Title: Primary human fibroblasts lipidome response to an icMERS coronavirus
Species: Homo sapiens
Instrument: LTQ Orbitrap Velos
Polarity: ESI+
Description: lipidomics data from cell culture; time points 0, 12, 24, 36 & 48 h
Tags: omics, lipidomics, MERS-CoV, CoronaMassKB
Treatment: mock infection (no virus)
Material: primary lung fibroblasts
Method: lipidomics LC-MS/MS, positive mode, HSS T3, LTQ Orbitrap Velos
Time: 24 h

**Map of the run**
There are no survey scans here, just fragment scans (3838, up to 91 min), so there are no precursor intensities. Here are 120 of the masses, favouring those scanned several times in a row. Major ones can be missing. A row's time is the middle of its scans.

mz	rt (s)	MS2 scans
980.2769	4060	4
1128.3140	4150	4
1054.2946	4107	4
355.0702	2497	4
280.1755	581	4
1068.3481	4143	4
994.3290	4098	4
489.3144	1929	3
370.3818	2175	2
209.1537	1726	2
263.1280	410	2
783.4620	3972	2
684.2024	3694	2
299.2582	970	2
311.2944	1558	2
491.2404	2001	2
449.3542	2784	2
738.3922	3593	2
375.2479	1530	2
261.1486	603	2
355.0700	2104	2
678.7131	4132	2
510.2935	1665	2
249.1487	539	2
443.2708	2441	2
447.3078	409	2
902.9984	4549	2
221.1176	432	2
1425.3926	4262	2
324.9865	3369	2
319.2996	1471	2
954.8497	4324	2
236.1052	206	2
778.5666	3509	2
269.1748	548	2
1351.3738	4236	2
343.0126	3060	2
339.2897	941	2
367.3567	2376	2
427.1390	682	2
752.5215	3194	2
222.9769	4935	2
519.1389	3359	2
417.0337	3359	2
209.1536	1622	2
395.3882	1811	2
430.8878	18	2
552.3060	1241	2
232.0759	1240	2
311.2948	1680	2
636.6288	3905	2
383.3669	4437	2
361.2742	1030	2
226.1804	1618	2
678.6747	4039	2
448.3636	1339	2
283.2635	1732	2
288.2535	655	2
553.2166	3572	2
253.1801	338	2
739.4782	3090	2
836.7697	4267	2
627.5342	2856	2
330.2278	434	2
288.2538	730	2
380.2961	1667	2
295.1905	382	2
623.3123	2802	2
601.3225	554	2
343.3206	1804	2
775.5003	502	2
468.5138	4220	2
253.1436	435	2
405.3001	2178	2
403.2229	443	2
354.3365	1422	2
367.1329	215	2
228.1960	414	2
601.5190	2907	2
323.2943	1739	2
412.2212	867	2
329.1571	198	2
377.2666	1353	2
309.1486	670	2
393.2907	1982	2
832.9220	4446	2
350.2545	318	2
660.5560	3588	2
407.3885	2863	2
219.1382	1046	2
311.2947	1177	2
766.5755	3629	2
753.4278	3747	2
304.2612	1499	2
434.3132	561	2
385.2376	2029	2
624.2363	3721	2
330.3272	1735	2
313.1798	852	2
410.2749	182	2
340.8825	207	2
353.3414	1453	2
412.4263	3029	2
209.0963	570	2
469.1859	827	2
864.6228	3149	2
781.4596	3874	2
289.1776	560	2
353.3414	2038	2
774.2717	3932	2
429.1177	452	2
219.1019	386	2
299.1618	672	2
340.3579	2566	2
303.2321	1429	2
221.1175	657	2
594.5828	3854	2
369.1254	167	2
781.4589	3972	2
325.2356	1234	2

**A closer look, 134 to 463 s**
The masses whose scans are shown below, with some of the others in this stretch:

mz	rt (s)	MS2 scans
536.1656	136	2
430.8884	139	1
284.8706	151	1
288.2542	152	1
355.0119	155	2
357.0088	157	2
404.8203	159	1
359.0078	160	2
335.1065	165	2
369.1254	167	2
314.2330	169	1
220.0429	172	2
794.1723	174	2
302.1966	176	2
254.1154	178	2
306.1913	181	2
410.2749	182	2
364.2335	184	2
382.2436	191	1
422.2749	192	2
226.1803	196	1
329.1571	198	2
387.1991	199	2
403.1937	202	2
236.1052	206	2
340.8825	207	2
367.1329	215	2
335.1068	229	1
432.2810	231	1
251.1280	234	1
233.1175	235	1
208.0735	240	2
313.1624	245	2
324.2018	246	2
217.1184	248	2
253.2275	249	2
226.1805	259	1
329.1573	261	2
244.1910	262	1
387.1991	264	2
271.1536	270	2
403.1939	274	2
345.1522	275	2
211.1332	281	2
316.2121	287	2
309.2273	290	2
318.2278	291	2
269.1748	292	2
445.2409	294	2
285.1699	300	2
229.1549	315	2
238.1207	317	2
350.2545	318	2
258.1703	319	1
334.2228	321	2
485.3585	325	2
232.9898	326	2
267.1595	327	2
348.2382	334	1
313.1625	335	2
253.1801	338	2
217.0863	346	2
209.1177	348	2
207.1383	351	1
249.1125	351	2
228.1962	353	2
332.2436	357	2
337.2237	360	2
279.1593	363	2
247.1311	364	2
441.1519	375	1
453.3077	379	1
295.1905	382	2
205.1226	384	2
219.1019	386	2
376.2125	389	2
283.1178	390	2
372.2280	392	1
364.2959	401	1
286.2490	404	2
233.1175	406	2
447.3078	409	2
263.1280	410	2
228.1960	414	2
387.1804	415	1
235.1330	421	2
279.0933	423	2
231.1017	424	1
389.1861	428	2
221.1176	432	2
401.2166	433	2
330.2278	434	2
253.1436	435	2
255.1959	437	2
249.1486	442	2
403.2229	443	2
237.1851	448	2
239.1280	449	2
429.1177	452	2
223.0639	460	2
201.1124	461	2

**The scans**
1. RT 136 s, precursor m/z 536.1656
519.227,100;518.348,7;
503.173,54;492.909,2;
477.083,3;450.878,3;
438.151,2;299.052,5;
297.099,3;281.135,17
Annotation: Reads as siloxane background ion. This scan alone may not settle the call.

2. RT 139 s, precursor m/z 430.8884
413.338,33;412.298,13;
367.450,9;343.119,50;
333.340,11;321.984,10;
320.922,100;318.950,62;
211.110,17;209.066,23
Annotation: Reads as inorganic or metal-containing ion. This scan alone may not settle the call.

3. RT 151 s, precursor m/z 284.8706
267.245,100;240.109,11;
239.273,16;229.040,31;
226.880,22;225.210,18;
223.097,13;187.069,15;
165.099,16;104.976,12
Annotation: Reads as inorganic or metal-containing ion. This scan alone may not settle the call.

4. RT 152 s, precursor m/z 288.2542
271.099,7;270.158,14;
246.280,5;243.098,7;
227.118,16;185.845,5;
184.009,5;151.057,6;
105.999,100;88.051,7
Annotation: Best ion formula, uncertain: C16H34NO3+. This scan alone may not settle the call. Much of the strong signal is not assigned to this ion.

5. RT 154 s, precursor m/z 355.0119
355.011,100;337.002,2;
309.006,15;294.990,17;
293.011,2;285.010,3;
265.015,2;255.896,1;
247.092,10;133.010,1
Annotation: Mass differences fit H2O to 337.002, CH2O2 to 309.006, C2H4O2 to 294.990. Formula: undetermined. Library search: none.

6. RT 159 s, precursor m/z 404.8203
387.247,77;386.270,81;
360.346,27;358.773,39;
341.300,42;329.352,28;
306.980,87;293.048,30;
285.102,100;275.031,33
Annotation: Reads as inorganic or metal-containing ion. This scan alone may not settle the call.

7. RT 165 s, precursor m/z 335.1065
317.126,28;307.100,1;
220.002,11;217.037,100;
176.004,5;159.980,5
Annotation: Likely Penicillin G, CC1(C)SC2C(NC(=O)Cc3ccccc3)C(=O)N2C1C(=O)O or a close isomer (C16H18N2O4S, [M+H]+). This scan alone may not settle the call.
Peak formulas, by exact mass: 217.037 C11H7NO4+•

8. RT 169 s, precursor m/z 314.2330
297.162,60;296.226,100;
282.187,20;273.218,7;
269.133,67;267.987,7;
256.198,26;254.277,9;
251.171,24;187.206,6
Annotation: Best ion formula, uncertain: C17H32NO4+. Much of the strong signal is not assigned to this ion.

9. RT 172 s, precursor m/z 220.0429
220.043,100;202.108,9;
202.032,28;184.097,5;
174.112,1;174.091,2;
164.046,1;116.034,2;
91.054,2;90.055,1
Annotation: C11H10NO2S+; most likely C11H9NO2S as [M+H]+. No structure assigned. This scan alone may not settle the call.
Peak formulas, by exact mass: 91.054 C7H7+ (loss of C4H3NO2S) | 202.032 C11H8NOS+ (loss of H2O) | 220.043 C11H10NO2S+ precursor

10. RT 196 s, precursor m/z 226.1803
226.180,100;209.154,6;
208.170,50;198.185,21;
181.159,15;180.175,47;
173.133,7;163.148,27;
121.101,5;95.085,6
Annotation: Ion formula C13H24NO2+; adduct and structure open.
Peak formulas, by exact mass: 95.085 C7H11+ (loss of C6H13NO2) | 121.101 C9H13+ (loss of C4H11NO2) | 163.148 C12H19+ (loss of CH5NO2) | 173.133 C13H17+ (loss of 2 H2O + NH3) | 180.175 C12H22N+ (loss of CH2O2) | 181.159 C12H21O+ (loss of CH3NO) | 198.185 C12H24NO+ (loss of CO) | 208.170 C13H22NO+ (loss of H2O) | 209.154 C13H21O2+ (loss of NH3) | 226.180 C13H24NO2+ precursor

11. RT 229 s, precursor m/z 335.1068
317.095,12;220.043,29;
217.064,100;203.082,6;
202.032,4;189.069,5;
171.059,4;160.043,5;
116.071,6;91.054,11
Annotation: Level 2: Penicillin G | C16H18N2O4S | [M+H]+ | CC1(C)SC2C(N=C(O)Cc3ccccc3)C(=O)N2C1C(=O)O. (Organic acids and derivatives / Carboxylic acids and derivatives).
Peak formulas, by exact mass: 91.054 C7H7+ benzyl/tropylium | 116.071 C5H10NO2+ | 160.043 C6H10NO2S+ (loss of C10H9NO2) | 171.059 C7H11N2OS+ (loss of C9H8O3) | 203.082 C11H11N2O2+ (loss of C5H8O2S) | 217.064 C8H13N2O3S+ (loss of C8H6O) | 220.043 C11H10NO2S+ (loss of C5H9NO2) | 317.095 C16H17N2O3S+ (loss of H2O)

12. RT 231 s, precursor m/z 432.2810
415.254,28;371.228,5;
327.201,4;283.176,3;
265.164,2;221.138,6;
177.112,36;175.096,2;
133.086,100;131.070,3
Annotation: Nonaethylene glycol, OCCOCCOCCOCCOCCOCCOCCOCCOCCO or a close isomer (C18H38O10, [M+NH4]+). Class: Organooxygen compounds.
Peak formulas, by exact mass: 133.086 C6H13O3+ | 177.112 C8H17O4+ | 221.138 C10H21O5+ | 371.228 C16H35O9+ (loss of C2H7NO) | 415.254 C18H39O10+ (loss of NH3)
Structure candidates for C18H38O10 [M+NH4]+, most likely first: Nonaethylene glycol, OCCOCCOCCOCCOCCOCCOCCOCCOCCO (50%) | something else (50%)

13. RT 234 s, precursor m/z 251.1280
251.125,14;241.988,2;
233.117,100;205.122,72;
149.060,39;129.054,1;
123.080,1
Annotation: C14H19O4+; most likely C14H18O4 as [M+H]+. No structure assigned. Class: Organooxygen compounds.
Peak formulas, by exact mass: 149.060 C9H9O2+ (loss of C5H10O2) | 205.122 C13H17O2+ (loss of CH2O2) | 233.117 C14H17O3+ (loss of H2O) | 251.125 C14H19O4+ precursor
Structure candidates for C14H18O4 [M+H]+, most likely first: 5-(4-ethoxyphenyl)-3-methyl-5-oxopentanoic acid, CCOc1ccc(C(=O)CC(C)CC(=O)O)cc1 (22%) | 6-(4-ethoxyphenyl)-6-oxohexanoic acid, CCOc1ccc(C(=O)CCCCC(=O)O)cc1 (17%) | something else (61%)

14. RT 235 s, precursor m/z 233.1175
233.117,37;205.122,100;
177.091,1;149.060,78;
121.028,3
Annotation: Appears at about the same time as scan 13, and the two masses fit one molecule, C14H18O4, as [M+H]+ there and [M+H-H2O]+ here. That would make the ion C14H17O3+.
Peak formulas, by exact mass: 149.060 C9H9O2+ (loss of C5H8O) | 205.122 C13H17O2+ (loss of CO) | 233.117 C14H17O3+ precursor

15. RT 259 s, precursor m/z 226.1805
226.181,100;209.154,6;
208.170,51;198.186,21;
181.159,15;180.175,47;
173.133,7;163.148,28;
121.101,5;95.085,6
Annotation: Ion formula C13H24NO2+; adduct and structure open.
Peak formulas, by exact mass: 95.085 C7H11+ (loss of C6H13NO2) | 121.101 C9H13+ (loss of C4H11NO2) | 163.148 C12H19+ (loss of CH5NO2) | 173.133 C13H17+ (loss of 2 H2O + NH3) | 180.175 C12H22N+ (loss of CH2O2) | 181.159 C12H21O+ (loss of CH3NO) | 198.186 C12H24NO+ (loss of CO) | 208.170 C13H22NO+ (loss of H2O) | 209.154 C13H21O2+ (loss of NH3) | 226.181 C13H24NO2+ precursor

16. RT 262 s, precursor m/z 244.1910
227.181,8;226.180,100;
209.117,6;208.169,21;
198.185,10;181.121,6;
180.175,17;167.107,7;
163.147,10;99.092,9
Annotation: C13H26NO3+; most likely C13H25NO3 as [M+H]+. No structure assigned.
Peak formulas, by exact mass: 167.107 C10H15O2+ | 180.175 C12H22N+ (loss of CH2O2 + H2O) | 181.121 C11H17O2+ | 198.185 C12H24NO+ (loss of CH2O2) | 208.169 C13H22NO+ (loss of 2 H2O) | 226.180 C13H24NO2+ (loss of H2O)
Structure candidates for C13H25NO3 [M+H]+, most likely first: 13-amino-13-oxotridecanoic acid, NC(=O)CCCCCCCCCCCC(=O)O (in silico) (8%) | N-Undecanoylglycine, CCCCCCCCCCC(=O)NCC(=O)O (5%) | NCCCC(=O)CCCCCCCCC(=O)O (in silico) (4%) | something else (83%)

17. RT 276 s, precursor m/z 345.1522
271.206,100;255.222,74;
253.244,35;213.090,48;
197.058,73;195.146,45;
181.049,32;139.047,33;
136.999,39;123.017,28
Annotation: Best ion formula, uncertain: C14H26NaO8+. This scan alone may not settle the call. Much of the strong signal is not assigned to this ion.

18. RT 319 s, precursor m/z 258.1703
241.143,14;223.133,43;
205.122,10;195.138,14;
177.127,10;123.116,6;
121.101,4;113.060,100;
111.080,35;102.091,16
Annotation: Ion formula C13H24NO4+; adduct and structure open. Class: Lactones.
Peak formulas, by exact mass: 111.080 C7H11O+ (loss of C6H13NO3) | 113.060 C6H9O2+ (loss of C7H15NO2) | 123.116 C9H15+ (loss of C4H9NO4) | 177.127 C12H17O+ | 195.138 C12H19O2+ (loss of CH5NO2) | 205.122 C13H17O2+ (loss of 2 H2O + NH3) | 223.133 C13H19O3+ (loss of H2O + NH3) | 241.143 C13H21O4+ (loss of NH3)

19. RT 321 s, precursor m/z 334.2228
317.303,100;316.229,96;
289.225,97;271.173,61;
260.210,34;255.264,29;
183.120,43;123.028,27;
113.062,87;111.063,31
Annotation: Formula: undetermined. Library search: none.

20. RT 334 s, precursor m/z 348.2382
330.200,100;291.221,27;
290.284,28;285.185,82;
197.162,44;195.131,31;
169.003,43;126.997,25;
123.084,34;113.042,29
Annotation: Formula: undetermined. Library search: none.

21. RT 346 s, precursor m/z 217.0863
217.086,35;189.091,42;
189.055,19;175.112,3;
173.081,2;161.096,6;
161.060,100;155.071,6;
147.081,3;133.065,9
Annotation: Ion formula C13H13O3+; adduct and structure open.
Peak formulas, by exact mass: 133.065 C9H9O+ (loss of C4H4O2) | 161.060 C10H9O2+ (loss of C3H4O) | 161.096 C11H13O+ (loss of C2O2) | 189.055 C11H9O3+ (loss of C2H4) | 189.091 C12H13O2+ (loss of CO) | 217.086 C13H13O3+ precursor

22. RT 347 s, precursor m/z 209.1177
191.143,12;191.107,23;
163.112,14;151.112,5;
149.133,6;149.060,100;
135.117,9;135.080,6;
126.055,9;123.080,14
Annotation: Ion formula C12H17O3+; adduct and structure open.
Peak formulas, by exact mass: 123.080 C8H11O+ (loss of C4H6O2) | 135.080 C9H11O+ (loss of C3H6O2) | 135.117 C10H15+ (loss of C2H2O3) | 149.060 C9H9O2+ (loss of C3H8O) | 151.112 C10H15O+ (loss of C2H2O2) | 163.112 C11H15O+ (loss of CH2O2) | 191.107 C12H15O2+ (loss of H2O)

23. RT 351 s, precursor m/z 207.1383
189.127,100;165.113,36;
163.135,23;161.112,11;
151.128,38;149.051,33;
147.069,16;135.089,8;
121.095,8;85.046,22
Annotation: Best ion formula, uncertain: C13H19O2+. Much of the strong signal is not assigned to this ion.

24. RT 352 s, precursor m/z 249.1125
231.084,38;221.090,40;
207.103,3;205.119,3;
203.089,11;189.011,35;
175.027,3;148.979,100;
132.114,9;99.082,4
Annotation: Ion formula C14H17O4+; adduct and structure open. This scan alone may not settle the call. Much of the strong signal is not assigned to this ion.

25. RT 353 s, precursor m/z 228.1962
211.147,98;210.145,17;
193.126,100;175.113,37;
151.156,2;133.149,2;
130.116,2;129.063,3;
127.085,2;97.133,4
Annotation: Ion formula C13H26NO2+; adduct and structure open. This scan alone may not settle the call. Much of the strong signal is not assigned to this ion.

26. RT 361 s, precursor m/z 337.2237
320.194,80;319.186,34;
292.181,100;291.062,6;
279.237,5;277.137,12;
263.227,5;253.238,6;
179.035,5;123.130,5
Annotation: Best ion formula, uncertain: C17H29N4O3+. This scan alone may not settle the call.

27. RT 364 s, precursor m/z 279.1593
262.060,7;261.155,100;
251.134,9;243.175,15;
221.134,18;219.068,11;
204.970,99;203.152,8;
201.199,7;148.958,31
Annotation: Ion formula C16H23O4+; adduct and structure open. This scan alone may not settle the call. Much of the strong signal is not assigned to this ion.

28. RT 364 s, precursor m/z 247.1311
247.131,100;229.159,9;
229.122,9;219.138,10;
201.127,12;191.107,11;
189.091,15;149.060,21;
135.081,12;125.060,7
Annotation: Best ion formula, uncertain: C15H19O3+.
Peak formulas, by exact mass: 125.060 C7H9O2+ (loss of C8H10O) | 135.081 C9H11O+ (loss of C6H8O2) | 149.060 C9H9O2+ (loss of C6H10O) | 189.091 C12H13O2+ (loss of C3H6O) | 191.107 C12H15O2+ (loss of C3H4O) | 201.127 C14H17O+ (loss of CH2O2) | 219.138 C14H19O2+ (loss of CO) | 229.122 C15H17O2+ (loss of H2O) | 247.131 C15H19O3+ precursor

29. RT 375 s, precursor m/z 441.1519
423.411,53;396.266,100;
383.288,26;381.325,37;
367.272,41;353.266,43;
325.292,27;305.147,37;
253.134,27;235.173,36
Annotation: Best ion formula, uncertain: C22H26NaO8+. This scan alone may not settle the call. Much of the strong signal is not assigned to this ion.

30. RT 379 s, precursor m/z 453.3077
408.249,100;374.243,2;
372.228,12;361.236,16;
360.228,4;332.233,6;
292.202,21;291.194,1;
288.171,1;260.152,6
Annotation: Mass differences fit C2H7N to 408.249. Candidate ion formulas, none certain: C23H41N4O5+ 0.17. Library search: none.

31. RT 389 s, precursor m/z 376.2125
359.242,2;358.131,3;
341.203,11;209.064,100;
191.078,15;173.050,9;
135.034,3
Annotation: Ion formula C21H30NO5+; adduct and structure open. This scan alone may not settle the call. Much of the strong signal is not assigned to this ion.

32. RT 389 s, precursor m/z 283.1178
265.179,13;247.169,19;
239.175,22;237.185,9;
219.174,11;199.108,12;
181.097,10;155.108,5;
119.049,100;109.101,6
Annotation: C14H19O6+; most likely C14H18O6 as [M+H]+. No structure assigned.
Peak formulas, by exact mass: 109.101 C8H13+ (loss of C6H6O6) | 119.049 C8H7O+ (loss of C6H12O5) | 155.108 C9H15O2+ (loss of C5H4O4)

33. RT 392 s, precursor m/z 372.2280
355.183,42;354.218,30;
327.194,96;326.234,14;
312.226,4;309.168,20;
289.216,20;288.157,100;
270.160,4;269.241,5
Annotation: Best ion formula, uncertain: C21H30N3O3+. This scan alone may not settle the call.

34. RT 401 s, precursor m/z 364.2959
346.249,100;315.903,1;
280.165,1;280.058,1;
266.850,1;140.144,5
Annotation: Best ion formula, uncertain: C21H38N3O2+. This scan alone may not settle the call. Much of the strong signal is not assigned to this ion.

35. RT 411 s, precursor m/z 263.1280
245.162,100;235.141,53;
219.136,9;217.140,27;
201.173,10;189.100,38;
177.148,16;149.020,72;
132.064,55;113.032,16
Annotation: Ion formula C15H19O4+; adduct and structure open. This scan alone may not settle the call. Much of the strong signal is not assigned to this ion.

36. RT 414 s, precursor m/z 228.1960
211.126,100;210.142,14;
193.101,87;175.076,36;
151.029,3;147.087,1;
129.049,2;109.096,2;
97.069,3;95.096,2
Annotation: Best ion formula, uncertain: C13H26NO2+. This scan alone may not settle the call. Much of the strong signal is not assigned to this ion.

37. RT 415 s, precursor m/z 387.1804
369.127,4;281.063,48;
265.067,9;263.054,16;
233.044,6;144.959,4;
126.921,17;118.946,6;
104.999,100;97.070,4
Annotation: Best ion formula, uncertain: C22H27O6+. This ion alone may not settle the call. Much of the strong signal is not assigned to this ion.

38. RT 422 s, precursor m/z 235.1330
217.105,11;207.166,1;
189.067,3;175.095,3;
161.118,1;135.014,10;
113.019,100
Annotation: Best ion formula, uncertain: C14H19O3+. Much of the strong signal is not assigned to this ion.

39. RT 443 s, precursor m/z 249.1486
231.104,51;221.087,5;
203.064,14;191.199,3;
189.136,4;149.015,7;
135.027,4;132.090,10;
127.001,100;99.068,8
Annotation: Ion formula C15H21O3+; adduct and structure open. This scan alone may not settle the call. Much of the strong signal is not assigned to this ion.

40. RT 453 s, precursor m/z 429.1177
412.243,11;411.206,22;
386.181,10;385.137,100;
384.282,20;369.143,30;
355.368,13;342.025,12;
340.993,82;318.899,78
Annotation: Ion formula C22H21O9+; adduct and structure open. This scan alone may not settle the call. Much of the strong signal is not assigned to this ion.

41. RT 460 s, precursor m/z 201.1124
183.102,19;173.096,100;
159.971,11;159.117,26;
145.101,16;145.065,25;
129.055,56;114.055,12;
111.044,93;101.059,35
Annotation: Ion formula C10H17O4+; adduct and structure open.
Peak formulas, by exact mass: 101.059 C5H9O2+ (loss of C5H8O2) | 111.044 C6H7O2+ (loss of C4H10O2) | 129.055 C6H9O3+ (loss of C4H8O) | 183.102 C10H15O3+ (loss of H2O)
Structure candidates, most likely first: 6-(2-hydroxybutoxy)-6-oxohexanoic acid, CCC(O)COC(=O)CCCCC(=O)O as [M+H-H2O]+ (8%) | 6-(3-hydroxybutoxy)-6-oxohexanoic acid, CC(O)CCOC(=O)CCCCC(=O)O as [M+H-H2O]+ (4%) | 1,6-dioxacyclododecane-7,12-dione, O=C1CCCCC(=O)OCCCCO1 as [M+H]+ (4%) | something else (84%)

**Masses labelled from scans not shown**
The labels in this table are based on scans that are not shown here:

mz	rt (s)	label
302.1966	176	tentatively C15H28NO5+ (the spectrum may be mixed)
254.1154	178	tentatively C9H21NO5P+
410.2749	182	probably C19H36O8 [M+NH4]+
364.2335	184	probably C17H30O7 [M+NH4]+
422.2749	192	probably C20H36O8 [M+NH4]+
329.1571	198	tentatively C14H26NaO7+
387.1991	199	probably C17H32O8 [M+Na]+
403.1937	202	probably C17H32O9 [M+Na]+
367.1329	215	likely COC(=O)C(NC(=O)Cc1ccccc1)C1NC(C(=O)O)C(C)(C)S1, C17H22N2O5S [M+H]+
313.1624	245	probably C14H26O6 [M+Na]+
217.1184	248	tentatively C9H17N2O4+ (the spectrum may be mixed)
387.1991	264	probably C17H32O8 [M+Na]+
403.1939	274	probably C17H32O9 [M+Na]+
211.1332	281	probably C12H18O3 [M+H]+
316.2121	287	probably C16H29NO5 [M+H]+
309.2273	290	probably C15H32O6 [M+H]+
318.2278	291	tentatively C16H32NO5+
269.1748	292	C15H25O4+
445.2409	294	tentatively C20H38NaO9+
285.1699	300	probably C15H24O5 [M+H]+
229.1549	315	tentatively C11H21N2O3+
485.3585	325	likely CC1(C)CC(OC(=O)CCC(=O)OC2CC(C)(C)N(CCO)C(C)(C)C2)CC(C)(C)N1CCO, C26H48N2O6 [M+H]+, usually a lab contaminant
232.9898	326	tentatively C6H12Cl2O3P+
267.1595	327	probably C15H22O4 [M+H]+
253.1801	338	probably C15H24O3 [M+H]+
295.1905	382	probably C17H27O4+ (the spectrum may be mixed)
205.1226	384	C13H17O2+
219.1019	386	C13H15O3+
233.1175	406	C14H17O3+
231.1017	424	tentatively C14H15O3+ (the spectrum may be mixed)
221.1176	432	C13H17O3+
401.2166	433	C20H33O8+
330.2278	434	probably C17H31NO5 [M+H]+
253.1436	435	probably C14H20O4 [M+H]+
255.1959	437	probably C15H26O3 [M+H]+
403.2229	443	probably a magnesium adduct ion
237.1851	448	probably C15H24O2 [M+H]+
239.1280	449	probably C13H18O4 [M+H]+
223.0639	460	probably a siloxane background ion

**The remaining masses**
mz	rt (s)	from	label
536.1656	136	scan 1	probably a siloxane background ion
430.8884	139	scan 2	probably an inorganic or metal-containing ion
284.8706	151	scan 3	probably an inorganic or metal-containing ion
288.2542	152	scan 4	tentatively C16H34NO3+ (the spectrum may be mixed)
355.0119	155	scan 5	unknown
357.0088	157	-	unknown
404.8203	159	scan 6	probably an inorganic or metal-containing ion
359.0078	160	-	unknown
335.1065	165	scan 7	likely Penicillin G or an isomer, C16H18N2O4S [M+H]+
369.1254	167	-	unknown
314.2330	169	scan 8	tentatively C17H32NO4+ (the spectrum may be mixed)
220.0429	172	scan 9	probably C11H9NO2S [M+H]+
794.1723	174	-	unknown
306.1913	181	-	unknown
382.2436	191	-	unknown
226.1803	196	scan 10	C13H24NO2+
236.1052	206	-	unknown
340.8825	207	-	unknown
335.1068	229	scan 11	putatively Penicillin G, C16H18N2O4S [M+H]+
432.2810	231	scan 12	Nonaethylene glycol or an isomer, C18H38O10 [M+NH4]+, usually a lab contaminant
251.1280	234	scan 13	probably C14H18O4 [M+H]+
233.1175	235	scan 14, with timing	probably [M+H-H2O]+ of the molecule that gives 251.1280 (C14H18O4)
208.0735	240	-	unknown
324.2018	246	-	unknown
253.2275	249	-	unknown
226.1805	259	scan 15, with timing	probably [M+H-H2O]+ of the molecule that gives 244.1910 (C13H25NO3)
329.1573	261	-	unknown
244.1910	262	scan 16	probably C13H25NO3 [M+H]+
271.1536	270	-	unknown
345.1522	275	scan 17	tentatively C14H26NaO8+ (the spectrum may be mixed)
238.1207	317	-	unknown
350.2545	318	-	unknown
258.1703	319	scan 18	C13H24NO4+
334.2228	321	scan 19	unknown
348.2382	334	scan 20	unknown
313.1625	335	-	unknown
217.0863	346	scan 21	C13H13O3+
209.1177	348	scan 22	C12H17O3+
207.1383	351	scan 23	tentatively C13H19O2+ (the spectrum may be mixed)
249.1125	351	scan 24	probably C14H17O4+ (the spectrum may be mixed)
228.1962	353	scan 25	probably C13H26NO2+ (the spectrum may be mixed)
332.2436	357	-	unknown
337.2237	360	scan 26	tentatively C17H29N4O3+
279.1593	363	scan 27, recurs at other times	probably C16H23O4+ (the spectrum may be mixed) (perhaps background, or a peak's tail)
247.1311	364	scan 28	tentatively C15H19O3+
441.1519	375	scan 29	tentatively C22H26NaO8+ (the spectrum may be mixed)
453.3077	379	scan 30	unknown
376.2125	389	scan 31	probably C21H30NO5+ (the spectrum may be mixed)
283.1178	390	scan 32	probably C14H18O6 [M+H]+
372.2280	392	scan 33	tentatively C21H30N3O3+
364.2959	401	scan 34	tentatively C21H38N3O2+ (the spectrum may be mixed)
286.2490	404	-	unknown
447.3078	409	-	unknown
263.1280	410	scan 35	probably C15H19O4+ (the spectrum may be mixed)
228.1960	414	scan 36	tentatively C13H26NO2+ (the spectrum may be mixed)
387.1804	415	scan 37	tentatively C22H27O6+ (the spectrum may be mixed)
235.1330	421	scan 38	tentatively C14H19O3+ (the spectrum may be mixed)
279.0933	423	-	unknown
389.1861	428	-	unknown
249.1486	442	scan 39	probably C15H21O3+ (the spectrum may be mixed)
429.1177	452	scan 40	probably C22H21O9+ (the spectrum may be mixed)
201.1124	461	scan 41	C10H17O4+

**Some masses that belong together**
- At 234 s, 2 masses probably come from one molecule, C14H18O4: 251.1280 [M+H]+ and 233.1175 [M+H-H2O]+.
- At 262 s, 2 masses probably come from one molecule, C13H25NO3: 244.1910 [M+H]+ and 226.1805 [M+H-H2O]+.